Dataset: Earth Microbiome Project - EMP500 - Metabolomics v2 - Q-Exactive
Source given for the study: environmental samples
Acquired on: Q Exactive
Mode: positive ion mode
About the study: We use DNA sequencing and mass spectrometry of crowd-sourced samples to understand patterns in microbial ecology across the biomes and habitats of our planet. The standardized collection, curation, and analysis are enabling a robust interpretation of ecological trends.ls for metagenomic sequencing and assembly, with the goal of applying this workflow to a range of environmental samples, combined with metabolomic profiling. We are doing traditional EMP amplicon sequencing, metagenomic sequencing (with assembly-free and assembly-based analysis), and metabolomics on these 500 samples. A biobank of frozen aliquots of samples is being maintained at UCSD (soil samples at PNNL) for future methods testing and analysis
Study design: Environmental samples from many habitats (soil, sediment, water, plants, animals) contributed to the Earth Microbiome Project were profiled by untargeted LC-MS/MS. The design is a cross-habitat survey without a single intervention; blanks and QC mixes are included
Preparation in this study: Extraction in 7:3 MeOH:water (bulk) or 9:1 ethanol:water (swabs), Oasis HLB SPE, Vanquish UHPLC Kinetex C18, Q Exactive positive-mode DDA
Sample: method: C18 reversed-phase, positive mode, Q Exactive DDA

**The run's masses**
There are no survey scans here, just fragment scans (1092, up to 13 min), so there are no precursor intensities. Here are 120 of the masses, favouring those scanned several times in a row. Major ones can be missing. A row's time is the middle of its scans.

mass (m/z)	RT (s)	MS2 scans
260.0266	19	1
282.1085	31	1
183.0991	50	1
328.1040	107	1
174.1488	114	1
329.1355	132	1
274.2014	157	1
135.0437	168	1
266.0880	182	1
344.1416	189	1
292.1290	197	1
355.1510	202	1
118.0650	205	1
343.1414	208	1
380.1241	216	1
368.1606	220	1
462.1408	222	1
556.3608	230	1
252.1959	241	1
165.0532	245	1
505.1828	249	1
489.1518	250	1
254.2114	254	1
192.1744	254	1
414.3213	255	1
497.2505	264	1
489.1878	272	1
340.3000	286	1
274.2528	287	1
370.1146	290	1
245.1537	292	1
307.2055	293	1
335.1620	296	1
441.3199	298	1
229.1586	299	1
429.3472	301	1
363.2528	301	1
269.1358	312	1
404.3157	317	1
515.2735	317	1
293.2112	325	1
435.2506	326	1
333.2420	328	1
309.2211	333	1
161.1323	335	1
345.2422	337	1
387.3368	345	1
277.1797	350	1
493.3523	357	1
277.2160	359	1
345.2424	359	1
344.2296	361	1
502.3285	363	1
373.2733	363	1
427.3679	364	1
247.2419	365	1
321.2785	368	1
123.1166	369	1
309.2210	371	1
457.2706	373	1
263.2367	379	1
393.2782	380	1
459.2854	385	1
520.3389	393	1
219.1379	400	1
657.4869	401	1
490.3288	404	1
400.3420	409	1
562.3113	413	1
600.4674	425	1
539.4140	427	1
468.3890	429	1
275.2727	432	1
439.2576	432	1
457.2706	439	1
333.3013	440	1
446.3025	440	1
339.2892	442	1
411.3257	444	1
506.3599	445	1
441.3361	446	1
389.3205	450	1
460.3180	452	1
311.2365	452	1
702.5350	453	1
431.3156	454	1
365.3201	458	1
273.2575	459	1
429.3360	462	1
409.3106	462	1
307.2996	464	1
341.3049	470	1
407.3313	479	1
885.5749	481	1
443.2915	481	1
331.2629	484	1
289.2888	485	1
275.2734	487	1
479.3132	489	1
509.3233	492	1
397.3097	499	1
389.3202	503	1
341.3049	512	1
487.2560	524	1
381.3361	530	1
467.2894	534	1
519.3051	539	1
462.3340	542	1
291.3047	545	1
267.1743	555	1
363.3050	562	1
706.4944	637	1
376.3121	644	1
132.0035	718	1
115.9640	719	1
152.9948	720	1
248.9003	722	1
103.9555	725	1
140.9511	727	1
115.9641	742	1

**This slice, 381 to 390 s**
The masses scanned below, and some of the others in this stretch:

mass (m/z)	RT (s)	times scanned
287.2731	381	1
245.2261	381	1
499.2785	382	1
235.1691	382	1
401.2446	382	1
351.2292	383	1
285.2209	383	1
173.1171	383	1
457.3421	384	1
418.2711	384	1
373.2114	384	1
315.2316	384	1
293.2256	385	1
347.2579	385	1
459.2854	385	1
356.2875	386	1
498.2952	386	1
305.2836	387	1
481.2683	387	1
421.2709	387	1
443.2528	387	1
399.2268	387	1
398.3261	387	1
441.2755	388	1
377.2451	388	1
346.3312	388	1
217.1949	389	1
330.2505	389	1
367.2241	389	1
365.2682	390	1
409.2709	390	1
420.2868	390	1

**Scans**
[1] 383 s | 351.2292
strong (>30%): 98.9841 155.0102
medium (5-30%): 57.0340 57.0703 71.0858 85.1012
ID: Ion C17H36O5P+, likely [M+H]+ of C17H35O5P; structure open.
Peak formulas, by exact mass: 155.0102 = C3H8O5P+ | 98.9841 = H4O4P+ | 85.1012 = C6H13+ | 71.0858 = C5H11+ | 57.0703 = C4H9+ | 57.0340 = C3H5O+
Candidates for C17H35O5P [M+H]+, with the chance of each: 0.08 CCCCCCCCCCCCCCOCC1COP(=O)(O)O1 (in silico) | 0.03 CCCCCCCCCCCCCCOP1(=O)OCC(CO)O1 (in silico) | 0.89 none of these

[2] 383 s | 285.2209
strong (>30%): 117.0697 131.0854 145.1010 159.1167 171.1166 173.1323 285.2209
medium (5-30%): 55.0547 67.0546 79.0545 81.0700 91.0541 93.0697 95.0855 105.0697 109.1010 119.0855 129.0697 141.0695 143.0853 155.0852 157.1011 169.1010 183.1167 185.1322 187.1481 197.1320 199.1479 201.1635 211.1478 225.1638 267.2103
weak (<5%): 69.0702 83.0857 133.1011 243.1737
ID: Ion formula C20H29O+; adduct and structure open. Likely class: Prenol lipids.
Peak formulas, by exact mass: 285.2209 = C20H29O+ (precursor) | 267.2103 = C20H27+ | 243.1737 = C17H23O+ | 225.1638 = C17H21+ | 211.1478 = C16H19+ | 201.1635 = C15H21+ | 199.1479 = C15H19+ | 197.1320 = C15H17+ | 187.1481 = C14H19+ | 185.1322 = C14H17+ | 183.1167 = C14H15+ | 173.1323 = C13H17+ | 171.1166 = C13H15+ | 169.1010 = C13H13+ | 159.1167 = C12H15+ | 157.1011 = C12H13+ | 155.0852 = C12H11+ | 145.1010 = C11H13+ | 143.0853 = C11H11+ | 141.0695 = C11H9+ | 133.1011 = C10H13+ | 131.0854 = C10H11+ | 129.0697 = C10H9+ | 119.0855 = C9H11+ | 117.0697 = C9H9+ | 109.1010 = C8H13+ | 105.0697 = C8H9+ | 95.0855 = C7H11+ | 93.0697 = C7H9+ | 91.0541 = C7H7+ | 83.0857 = C6H11+ | 81.0700 = C6H9+ | 79.0545 = C6H7+ | 69.0702 = C5H9+ | 67.0546 = C5H7+ | 55.0547 = C4H7+

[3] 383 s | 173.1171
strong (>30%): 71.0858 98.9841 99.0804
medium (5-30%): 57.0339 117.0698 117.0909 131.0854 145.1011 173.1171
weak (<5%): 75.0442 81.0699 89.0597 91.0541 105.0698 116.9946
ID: Ion formula C9H17O3+; adduct and structure open.

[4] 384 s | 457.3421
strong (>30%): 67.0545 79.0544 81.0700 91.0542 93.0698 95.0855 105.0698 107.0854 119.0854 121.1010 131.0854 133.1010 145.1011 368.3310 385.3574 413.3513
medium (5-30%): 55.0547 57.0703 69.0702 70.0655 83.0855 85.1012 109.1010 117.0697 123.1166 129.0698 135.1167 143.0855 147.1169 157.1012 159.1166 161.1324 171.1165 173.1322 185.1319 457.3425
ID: Ion formula probably C28H45N2O3+.
Peak formulas, by exact mass: 457.3425 = C28H45N2O3+ (precursor) | 413.3513 = C27H45N2O+ | 385.3574 = C26H45N2+ | 368.3310 = C26H42N+ | 185.1319 = C14H17+ | 173.1322 = C13H17+ | 171.1165 = C13H15+ | 161.1324 = C12H17+ | 159.1166 = C12H15+ | 157.1012 = C12H13+ | 147.1169 = C11H15+ | 145.1011 = C11H13+ | 143.0855 = C11H11+ | 135.1167 = C10H15+ | 133.1010 = C10H13+ | 131.0854 = C10H11+ | 129.0698 = C10H9+ | 123.1166 = C9H15+ | 119.0854 = C9H11+ | 117.0697 = C9H9+ | 109.1010 = C8H13+ | 107.0854 = C8H11+ | 105.0698 = C8H9+ | 95.0855 = C7H11+ | 93.0698 = C7H9+ | 91.0542 = C7H7+ | 85.1012 = C6H13+ | 83.0855 = C6H11+ | 81.0700 = C6H9+ | 79.0544 = C6H7+ | 70.0655 = C4H8N+ | 69.0702 = C5H9+ | 67.0545 = C5H7+ | 57.0703 = C4H9+ | 55.0547 = C4H7+

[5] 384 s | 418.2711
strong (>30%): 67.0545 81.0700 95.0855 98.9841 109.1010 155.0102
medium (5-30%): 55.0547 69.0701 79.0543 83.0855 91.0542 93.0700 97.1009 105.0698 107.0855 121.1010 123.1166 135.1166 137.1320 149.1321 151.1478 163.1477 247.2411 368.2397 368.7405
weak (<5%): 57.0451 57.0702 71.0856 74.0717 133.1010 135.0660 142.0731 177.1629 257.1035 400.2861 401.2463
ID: Ion formula probably C22H41ClNO4+. This ion alone may not settle the call.
Peak formulas, by exact mass: 247.2411 = C18H31+ | 163.1477 = C12H19+ | 155.0102 = C4H8ClO4+ | 151.1478 = C11H19+ | 149.1321 = C11H17+ | 137.1320 = C10H17+ | 135.1166 = C10H15+ | 135.0660 = C5H11O4+ | 123.1166 = C9H15+ | 109.1010 = C8H13+ | 107.0855 = C8H11+ | 105.0698 = C8H9+ | 98.9841 = CH4ClO3+ | 97.1009 = C7H13+ | 95.0855 = C7H11+ | 93.0700 = C7H9+ | 91.0542 = C7H7+ | 83.0855 = C6H11+ | 81.0700 = C6H9+ | 79.0543 = C6H7+ | 69.0701 = C5H9+ | 67.0545 = C5H7+ | 57.0702 = C4H9+ | 55.0547 = C4H7+

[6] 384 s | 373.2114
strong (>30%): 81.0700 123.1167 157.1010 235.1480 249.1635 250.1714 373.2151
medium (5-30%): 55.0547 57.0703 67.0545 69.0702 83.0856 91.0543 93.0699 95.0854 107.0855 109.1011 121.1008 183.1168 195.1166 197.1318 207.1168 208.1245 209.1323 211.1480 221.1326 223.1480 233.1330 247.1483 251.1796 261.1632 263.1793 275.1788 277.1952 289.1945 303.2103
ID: Comes out with scan 1, and together they fit one molecule, C17H35O5P, as [M+H]+ there and [M+Na]+ here. The ion is then C17H35NaO5P+.

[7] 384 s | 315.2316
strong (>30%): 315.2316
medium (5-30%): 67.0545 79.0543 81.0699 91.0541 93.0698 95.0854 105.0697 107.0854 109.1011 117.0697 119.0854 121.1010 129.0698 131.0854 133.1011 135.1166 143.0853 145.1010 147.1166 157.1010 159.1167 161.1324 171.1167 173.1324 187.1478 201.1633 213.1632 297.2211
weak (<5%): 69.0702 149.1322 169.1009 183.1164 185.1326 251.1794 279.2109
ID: Ion formula C21H31O2+; adduct and structure open.
Peak formulas, by exact mass: 315.2316 = C21H31O2+ (precursor) | 297.2211 = C21H29O+ | 279.2109 = C21H27+ | 251.1794 = C19H23+ | 213.1632 = C16H21+ | 201.1633 = C15H21+ | 187.1478 = C14H19+ | 185.1326 = C14H17+ | 183.1164 = C14H15+ | 173.1324 = C13H17+ | 171.1167 = C13H15+ | 169.1009 = C13H13+ | 161.1324 = C12H17+ | 159.1167 = C12H15+ | 157.1010 = C12H13+ | 149.1322 = C11H17+ | 147.1166 = C11H15+ | 145.1010 = C11H13+ | 143.0853 = C11H11+ | 135.1166 = C10H15+ | 133.1011 = C10H13+ | 131.0854 = C10H11+ | 129.0698 = C10H9+ | 119.0854 = C9H11+ | 117.0697 = C9H9+ | 109.1011 = C8H13+ | 107.0854 = C8H11+ | 105.0697 = C8H9+ | 95.0854 = C7H11+ | 93.0698 = C7H9+ | 91.0541 = C7H7+ | 81.0699 = C6H9+ | 79.0543 = C6H7+ | 69.0702 = C5H9+ | 67.0545 = C5H7+

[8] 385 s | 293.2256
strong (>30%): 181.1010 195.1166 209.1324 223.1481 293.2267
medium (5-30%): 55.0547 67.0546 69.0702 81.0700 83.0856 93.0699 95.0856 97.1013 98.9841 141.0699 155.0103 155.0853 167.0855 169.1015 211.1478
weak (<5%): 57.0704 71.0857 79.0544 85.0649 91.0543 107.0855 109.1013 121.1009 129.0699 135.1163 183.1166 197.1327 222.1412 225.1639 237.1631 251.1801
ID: Ion formula probably C22H29+.
Peak formulas, by exact mass: 293.2267 = C22H29+ (precursor) | 251.1801 = C19H23+ | 237.1631 = C18H21+ | 223.1481 = C17H19+ | 211.1478 = C16H19+ | 209.1324 = C16H17+ | 195.1166 = C15H15+ | 183.1166 = C14H15+ | 181.1010 = C14H13+ | 169.1015 = C13H13+ | 167.0855 = C13H11+ | 155.0853 = C12H11+ | 141.0699 = C11H9+ | 135.1163 = C10H15+ | 129.0699 = C10H9+ | 109.1013 = C8H13+ | 107.0855 = C8H11+ | 97.1013 = C7H13+ | 95.0856 = C7H11+ | 93.0699 = C7H9+ | 83.0856 = C6H11+ | 81.0700 = C6H9+ | 79.0544 = C6H7+ | 71.0857 = C5H11+ | 69.0702 = C5H9+ | 67.0546 = C5H7+ | 57.0704 = C4H9+ | 55.0547 = C4H7+

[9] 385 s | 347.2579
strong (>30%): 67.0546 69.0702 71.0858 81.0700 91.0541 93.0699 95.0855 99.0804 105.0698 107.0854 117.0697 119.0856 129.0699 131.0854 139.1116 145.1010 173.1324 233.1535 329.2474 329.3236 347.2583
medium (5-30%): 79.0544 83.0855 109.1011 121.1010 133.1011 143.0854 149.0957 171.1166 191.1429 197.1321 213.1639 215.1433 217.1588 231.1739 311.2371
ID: Ion formula C22H35O3+; adduct and structure open.
Peak formulas, by exact mass: 347.2583 = C22H35O3+ (precursor) | 329.2474 = C22H33O2+ | 311.2371 = C22H31O+ | 233.1535 = C15H21O2+ | 231.1739 = C16H23O+ | 217.1588 = C15H21O+ | 215.1433 = C15H19O+ | 213.1639 = C16H21+ | 191.1429 = C13H19O+ | 173.1324 = C13H17+ | 171.1166 = C13H15+ | 149.0957 = C10H13O+ | 145.1010 = C11H13+ | 143.0854 = C11H11+ | 139.1116 = C9H15O+ | 133.1011 = C10H13+ | 131.0854 = C10H11+ | 129.0699 = C10H9+ | 119.0856 = C9H11+ | 117.0697 = C9H9+ | 109.1011 = C8H13+ | 107.0854 = C8H11+ | 105.0698 = C8H9+ | 99.0804 = C6H11O+ | 95.0855 = C7H11+ | 93.0699 = C7H9+ | 91.0541 = C7H7+ | 83.0855 = C6H11+ | 81.0700 = C6H9+ | 79.0544 = C6H7+ | 71.0858 = C5H11+ | 69.0702 = C5H9+ | 67.0546 = C5H7+
Candidates, with the chance of each: 0.07 CCCCCC(=O)CCC1C(O)CC(O)C1CC=CCCCCCC(=O)O as [M+H-2H2O]+ | 0.04 CCCCCC(O)C=CC1CC2CC(CO2)C1CC=CCCCC(=O)O as [M+H-H2O]+ | 0.89 none of these

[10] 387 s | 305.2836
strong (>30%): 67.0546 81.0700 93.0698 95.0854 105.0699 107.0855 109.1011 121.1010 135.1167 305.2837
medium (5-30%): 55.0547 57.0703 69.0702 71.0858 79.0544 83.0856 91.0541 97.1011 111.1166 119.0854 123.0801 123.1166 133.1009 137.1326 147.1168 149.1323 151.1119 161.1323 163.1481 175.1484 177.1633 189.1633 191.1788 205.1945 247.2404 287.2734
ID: Ion formula C21H37O+; adduct and structure open.
Peak formulas, by exact mass: 305.2837 = C21H37O+ (precursor) | 287.2734 = C21H35+ | 205.1945 = C15H25+ | 191.1788 = C14H23+ | 189.1633 = C14H21+ | 177.1633 = C13H21+ | 175.1484 = C13H19+ | 163.1481 = C12H19+ | 161.1323 = C12H17+ | 151.1119 = C10H15O+ | 149.1323 = C11H17+ | 147.1168 = C11H15+ | 137.1326 = C10H17+ | 135.1167 = C10H15+ | 133.1009 = C10H13+ | 123.1166 = C9H15+ | 123.0801 = C8H11O+ | 119.0854 = C9H11+ | 111.1166 = C8H15+ | 109.1011 = C8H13+ | 107.0855 = C8H11+ | 105.0699 = C8H9+ | 97.1011 = C7H13+ | 95.0854 = C7H11+ | 93.0698 = C7H9+ | 91.0541 = C7H7+ | 83.0856 = C6H11+ | 81.0700 = C6H9+ | 79.0544 = C6H7+ | 71.0858 = C5H11+ | 69.0702 = C5H9+ | 67.0546 = C5H7+ | 57.0703 = C4H9+ | 55.0547 = C4H7+

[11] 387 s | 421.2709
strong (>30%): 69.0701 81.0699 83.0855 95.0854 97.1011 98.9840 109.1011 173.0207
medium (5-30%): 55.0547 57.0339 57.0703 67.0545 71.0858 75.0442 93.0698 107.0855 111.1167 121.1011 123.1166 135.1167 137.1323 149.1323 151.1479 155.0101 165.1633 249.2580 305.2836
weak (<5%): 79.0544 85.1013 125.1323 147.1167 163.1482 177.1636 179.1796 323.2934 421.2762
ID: Formula C21H41O6P ([M+H]+), rings plus double bonds: 2. No structure assigned.
Peak formulas, by exact mass: 249.2580 = C18H33+ | 173.0207 = C3H10O6P+ | 165.1633 = C12H21+ | 163.1482 = C12H19+ | 155.0101 = C3H8O5P+ | 151.1479 = C11H19+ | 149.1323 = C11H17+ | 137.1323 = C10H17+ | 135.1167 = C10H15+ | 123.1166 = C9H15+ | 111.1167 = C8H15+ | 109.1011 = C8H13+ | 107.0855 = C8H11+ | 98.9840 = H4O4P+ | 97.1011 = C7H13+ | 95.0854 = C7H11+ | 93.0698 = C7H9+ | 83.0855 = C6H11+ | 81.0699 = C6H9+ | 79.0544 = C6H7+ | 75.0442 = C3H7O2+ | 71.0858 = C5H11+ | 69.0701 = C5H9+ | 67.0545 = C5H7+ | 57.0703 = C4H9+ | 57.0339 = C3H5O+ | 55.0547 = C4H7+

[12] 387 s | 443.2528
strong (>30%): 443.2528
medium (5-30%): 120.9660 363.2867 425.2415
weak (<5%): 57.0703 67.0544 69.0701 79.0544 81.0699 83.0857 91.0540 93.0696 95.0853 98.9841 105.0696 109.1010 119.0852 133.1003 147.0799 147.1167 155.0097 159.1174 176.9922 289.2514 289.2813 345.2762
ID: Elutes with scan 11, and together they fit one molecule, C21H41O6P, as [M+H]+ there and [M+Na]+ here. So this ion is probably C21H41NaO6P+.
Peak formulas, by exact mass: 443.2528 = C21H41NaO6P+ (precursor) | 425.2415 = C21H39NaO5P+ | 363.2867 = C21H40NaO3+ | 345.2762 = C21H38NaO2+ | 176.9922 = C3H7NaO5P+ | 147.1167 = C11H15+ | 119.0852 = C9H11+ | 105.0696 = C8H9+ | 95.0853 = C7H11+ | 81.0699 = C6H9+ | 79.0544 = C6H7+ | 69.0701 = C5H9+ | 67.0544 = C5H7+

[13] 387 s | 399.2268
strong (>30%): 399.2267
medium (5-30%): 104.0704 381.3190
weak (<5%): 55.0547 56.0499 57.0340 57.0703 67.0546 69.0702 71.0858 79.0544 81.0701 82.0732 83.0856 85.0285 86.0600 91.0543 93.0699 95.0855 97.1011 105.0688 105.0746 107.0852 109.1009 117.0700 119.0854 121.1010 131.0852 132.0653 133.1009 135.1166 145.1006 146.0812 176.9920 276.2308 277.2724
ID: Small ions: 109.1009 C8H13+, 104.0704 C4H10NO2+, 97.1011 C7H13+, 95.0855 C7H11+, 93.0699 C7H9+, 91.0543 C7H7+, 86.0600 C4H8NO+, 85.0285 C4H5O2+, 83.0856 C6H11+, 81.0701 C6H9+, 79.0544 C6H7+, 69.0702 C5H9+, 67.0546 C5H7+, 56.0499 C3H6N+. Formula: undetermined. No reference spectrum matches.

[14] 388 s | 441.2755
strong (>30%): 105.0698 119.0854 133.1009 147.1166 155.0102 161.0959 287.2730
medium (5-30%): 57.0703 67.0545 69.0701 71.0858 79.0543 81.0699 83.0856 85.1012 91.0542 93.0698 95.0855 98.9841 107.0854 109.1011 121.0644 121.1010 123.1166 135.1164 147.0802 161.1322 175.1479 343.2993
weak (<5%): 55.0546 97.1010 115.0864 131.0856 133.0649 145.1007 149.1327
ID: Small ions: 161.1322 C12H17+, 147.1166 C11H15+, 135.1164 C10H15+, 133.1009 C10H13+, 123.1166 C9H15+, 121.0644 C8H9O+, 119.0854 C9H11+, 109.1011 C8H13+, 107.0854 C8H11+, 105.0698 C8H9+, 95.0855 C7H11+, 93.0698 C7H9+, 91.0542 C7H7+, 85.1012 C6H13+, 83.0856 C6H11+, 81.0699 C6H9+, 79.0543 C6H7+, 71.0858 C5H11+, 69.0701 C5H9+, 67.0545 C5H7+, 57.0703 C4H9+. Tentative formulas, best first: C26H37N2O4+, score 0.13; C24H42O5P+, score 0.13. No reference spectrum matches.

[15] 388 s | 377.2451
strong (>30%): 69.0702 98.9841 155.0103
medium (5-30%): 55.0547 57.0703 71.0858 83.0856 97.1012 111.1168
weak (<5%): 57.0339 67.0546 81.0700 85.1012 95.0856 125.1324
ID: Ion formula probably C21H38KO3+. This ion alone may not settle the call.
Peak formulas, by exact mass: 155.0103 = C5H8KO3+ | 111.1168 = C8H15+ | 98.9841 = C2H4KO2+ | 97.1012 = C7H13+ | 85.1012 = C6H13+ | 83.0856 = C6H11+ | 71.0858 = C5H11+ | 69.0702 = C5H9+ | 57.0703 = C4H9+ | 57.0339 = C3H5O+ | 55.0547 = C4H7+

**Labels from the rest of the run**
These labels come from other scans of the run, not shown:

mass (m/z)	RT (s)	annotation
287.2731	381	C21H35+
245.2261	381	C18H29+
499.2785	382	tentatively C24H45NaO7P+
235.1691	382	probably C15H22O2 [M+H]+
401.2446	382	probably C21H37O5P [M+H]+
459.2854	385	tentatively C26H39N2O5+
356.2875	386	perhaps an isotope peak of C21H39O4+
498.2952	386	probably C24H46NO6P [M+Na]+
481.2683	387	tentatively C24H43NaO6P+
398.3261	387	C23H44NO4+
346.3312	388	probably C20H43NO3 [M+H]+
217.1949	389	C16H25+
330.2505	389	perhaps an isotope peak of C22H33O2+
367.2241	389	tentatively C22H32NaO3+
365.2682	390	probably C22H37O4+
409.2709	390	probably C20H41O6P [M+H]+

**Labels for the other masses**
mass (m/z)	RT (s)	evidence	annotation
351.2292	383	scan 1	probably C17H35O5P [M+H]+
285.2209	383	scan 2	C20H29O+
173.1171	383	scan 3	probably C9H17O3+
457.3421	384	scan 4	tentatively C28H45N2O3+
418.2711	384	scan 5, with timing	tentatively C22H41ClNO4+, though it may just be [M+NH4]+ of the molecule that gives 401.2446 (C21H37O5P)
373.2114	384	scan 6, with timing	probably [M+Na]+ of the molecule that gives 351.2292 (C17H35O5P)
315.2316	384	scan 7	C21H31O2+
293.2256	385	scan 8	tentatively C22H29+
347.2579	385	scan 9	C22H35O3+
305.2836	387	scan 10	C21H37O+
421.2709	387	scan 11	probably C21H41O6P [M+H]+
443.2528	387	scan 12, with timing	probably [M+Na]+ of the molecule that gives 421.2709 (C21H41O6P)
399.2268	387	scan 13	unassigned
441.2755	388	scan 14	unassigned
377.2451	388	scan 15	tentatively C21H38KO3+
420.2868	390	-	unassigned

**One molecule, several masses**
- At 383 s, 2 masses probably come from one molecule, C17H35O5P: 351.2292 [M+H]+ and 373.2114 [M+Na]+.
- At 387 s, 2 masses probably come from one molecule, C21H41O6P: 421.2709 [M+H]+ and 443.2528 [M+Na]+.